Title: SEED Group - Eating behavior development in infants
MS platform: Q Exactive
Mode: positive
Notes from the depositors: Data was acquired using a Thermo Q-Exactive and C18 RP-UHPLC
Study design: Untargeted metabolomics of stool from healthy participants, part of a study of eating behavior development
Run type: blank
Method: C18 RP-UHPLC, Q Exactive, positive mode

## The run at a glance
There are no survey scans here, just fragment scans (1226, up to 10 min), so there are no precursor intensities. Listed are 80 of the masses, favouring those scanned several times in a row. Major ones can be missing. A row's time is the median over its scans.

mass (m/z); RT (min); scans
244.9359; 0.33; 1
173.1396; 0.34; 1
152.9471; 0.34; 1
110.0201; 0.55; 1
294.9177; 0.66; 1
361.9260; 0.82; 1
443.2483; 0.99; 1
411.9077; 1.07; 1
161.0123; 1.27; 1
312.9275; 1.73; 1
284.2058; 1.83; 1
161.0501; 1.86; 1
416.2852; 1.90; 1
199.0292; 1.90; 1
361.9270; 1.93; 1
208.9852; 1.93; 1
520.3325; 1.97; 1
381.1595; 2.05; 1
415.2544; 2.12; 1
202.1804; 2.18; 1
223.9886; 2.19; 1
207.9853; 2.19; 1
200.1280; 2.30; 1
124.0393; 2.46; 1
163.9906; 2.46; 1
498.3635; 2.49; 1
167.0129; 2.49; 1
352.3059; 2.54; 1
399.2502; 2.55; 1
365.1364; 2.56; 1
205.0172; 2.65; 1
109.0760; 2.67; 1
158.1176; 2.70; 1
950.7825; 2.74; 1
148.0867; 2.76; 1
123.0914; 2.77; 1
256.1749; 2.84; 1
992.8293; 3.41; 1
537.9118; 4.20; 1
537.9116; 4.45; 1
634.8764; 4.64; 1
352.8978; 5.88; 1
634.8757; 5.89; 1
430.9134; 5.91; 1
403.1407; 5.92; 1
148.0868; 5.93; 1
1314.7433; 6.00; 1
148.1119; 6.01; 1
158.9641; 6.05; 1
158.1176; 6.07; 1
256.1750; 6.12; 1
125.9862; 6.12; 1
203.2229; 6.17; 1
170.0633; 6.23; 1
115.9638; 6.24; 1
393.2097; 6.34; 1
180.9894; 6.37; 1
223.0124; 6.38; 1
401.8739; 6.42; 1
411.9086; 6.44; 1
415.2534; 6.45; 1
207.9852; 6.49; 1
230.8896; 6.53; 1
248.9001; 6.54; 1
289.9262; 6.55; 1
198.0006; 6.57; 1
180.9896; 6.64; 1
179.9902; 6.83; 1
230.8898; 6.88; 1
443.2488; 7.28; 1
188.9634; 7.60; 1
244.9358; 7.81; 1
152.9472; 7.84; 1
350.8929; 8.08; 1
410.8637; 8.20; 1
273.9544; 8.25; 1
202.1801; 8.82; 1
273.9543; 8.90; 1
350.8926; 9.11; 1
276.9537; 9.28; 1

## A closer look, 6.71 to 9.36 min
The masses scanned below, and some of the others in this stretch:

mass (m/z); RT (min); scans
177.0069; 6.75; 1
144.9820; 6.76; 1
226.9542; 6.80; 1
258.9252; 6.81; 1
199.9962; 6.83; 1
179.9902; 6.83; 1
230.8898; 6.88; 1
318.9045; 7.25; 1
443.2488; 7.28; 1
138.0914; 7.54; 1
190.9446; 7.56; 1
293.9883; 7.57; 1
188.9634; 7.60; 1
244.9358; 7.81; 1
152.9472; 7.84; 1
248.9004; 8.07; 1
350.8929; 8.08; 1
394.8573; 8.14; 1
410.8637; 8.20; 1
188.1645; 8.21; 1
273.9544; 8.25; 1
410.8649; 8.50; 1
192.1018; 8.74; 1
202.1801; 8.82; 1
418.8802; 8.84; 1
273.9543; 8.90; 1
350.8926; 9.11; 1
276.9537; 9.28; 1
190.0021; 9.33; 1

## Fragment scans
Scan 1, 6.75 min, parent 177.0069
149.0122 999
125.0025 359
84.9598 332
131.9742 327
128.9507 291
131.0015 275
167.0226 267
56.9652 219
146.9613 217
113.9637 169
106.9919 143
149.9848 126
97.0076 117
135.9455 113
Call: Probably not a sample metabolite as such: calcium adduct ion, CaC4H9O5+. (p = 0.91)

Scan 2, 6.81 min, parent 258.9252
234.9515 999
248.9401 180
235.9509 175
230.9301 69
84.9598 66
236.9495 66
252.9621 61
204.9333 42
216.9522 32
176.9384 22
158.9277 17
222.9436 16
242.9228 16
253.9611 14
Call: Reads as inorganic or metal-containing ion. (p = 0.80)

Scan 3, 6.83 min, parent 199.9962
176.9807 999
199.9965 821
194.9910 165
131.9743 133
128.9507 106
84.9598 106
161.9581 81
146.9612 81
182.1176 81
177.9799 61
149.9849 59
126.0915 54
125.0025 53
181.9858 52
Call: Reads as inorganic or metal-containing ion. (p = 0.80)

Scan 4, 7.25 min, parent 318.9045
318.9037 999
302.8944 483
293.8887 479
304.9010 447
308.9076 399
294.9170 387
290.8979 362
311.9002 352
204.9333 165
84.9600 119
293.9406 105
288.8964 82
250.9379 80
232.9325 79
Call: Reads as inorganic or metal-containing ion. (p = 0.80)

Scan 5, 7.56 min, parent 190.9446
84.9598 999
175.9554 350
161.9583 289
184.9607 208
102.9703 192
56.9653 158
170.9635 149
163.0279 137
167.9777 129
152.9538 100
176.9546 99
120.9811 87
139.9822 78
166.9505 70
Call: Reads as inorganic or metal-containing ion. (p = 0.80)

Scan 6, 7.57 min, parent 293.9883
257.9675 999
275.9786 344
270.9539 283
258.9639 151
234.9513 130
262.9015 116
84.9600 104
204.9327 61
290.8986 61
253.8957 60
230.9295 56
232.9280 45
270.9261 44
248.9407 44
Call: Reads as inorganic or metal-containing ion. (p = 0.80)

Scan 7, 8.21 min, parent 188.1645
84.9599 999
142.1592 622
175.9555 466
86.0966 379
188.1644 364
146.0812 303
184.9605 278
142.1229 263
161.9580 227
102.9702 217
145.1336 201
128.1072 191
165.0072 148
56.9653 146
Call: C10H22NO2+; most likely C10H21NO2 as [M+H]+. No structure assigned. Much of the strong signal is not assigned to this ion.

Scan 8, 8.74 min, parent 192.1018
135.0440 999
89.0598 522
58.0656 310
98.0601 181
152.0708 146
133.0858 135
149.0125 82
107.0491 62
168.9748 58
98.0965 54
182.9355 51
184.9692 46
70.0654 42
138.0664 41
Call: Ion formula C11H14NO2+; adduct and structure open. (p = 0.94).
Peak assignments: 152.0708 = C8H10NO2+; 135.0440 = C8H7O2+; 107.0491 = C7H7O+; 98.0601 = C5H8NO+; 70.0654 = C4H8N+; 58.0656 = C3H8N+

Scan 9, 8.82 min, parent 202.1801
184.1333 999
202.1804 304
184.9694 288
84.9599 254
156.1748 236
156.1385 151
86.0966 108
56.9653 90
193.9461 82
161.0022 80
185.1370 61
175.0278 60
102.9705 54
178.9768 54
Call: C11H24NO2+; most likely C11H23NO2 as [M+H]+. No structure assigned. Much of the strong signal is not assigned to this ion.

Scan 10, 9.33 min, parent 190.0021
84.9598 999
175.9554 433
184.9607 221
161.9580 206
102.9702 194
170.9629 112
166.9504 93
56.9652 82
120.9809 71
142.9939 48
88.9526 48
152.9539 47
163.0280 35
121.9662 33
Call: Reads as inorganic or metal-containing ion. (p = 0.80)

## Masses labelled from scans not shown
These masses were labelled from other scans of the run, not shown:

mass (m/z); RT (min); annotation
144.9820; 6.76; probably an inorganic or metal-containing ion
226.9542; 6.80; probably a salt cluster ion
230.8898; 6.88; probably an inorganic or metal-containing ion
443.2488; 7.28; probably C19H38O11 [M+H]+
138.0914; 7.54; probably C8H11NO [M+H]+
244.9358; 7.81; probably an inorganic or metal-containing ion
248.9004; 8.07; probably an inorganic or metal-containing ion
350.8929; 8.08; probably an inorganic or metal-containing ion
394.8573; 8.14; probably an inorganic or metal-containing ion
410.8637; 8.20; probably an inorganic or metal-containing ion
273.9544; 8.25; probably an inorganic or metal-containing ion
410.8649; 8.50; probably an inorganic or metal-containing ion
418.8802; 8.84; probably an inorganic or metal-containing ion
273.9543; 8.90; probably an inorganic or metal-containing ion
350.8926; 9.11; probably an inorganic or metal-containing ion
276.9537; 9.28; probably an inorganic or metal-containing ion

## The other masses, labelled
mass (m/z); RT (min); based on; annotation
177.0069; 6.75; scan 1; probably a calcium adduct ion
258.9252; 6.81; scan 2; probably an inorganic or metal-containing ion
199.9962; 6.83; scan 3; probably an inorganic or metal-containing ion
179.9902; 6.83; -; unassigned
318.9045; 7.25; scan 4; probably an inorganic or metal-containing ion
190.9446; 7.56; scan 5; probably an inorganic or metal-containing ion
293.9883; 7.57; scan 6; probably an inorganic or metal-containing ion
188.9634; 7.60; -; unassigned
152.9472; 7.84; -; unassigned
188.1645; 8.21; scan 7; probably C10H21NO2 [M+H]+ (the spectrum may be mixed)
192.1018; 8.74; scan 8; C11H14NO2+
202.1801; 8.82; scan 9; probably C11H23NO2 [M+H]+ (the spectrum may be mixed)
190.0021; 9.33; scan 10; probably an inorganic or metal-containing ion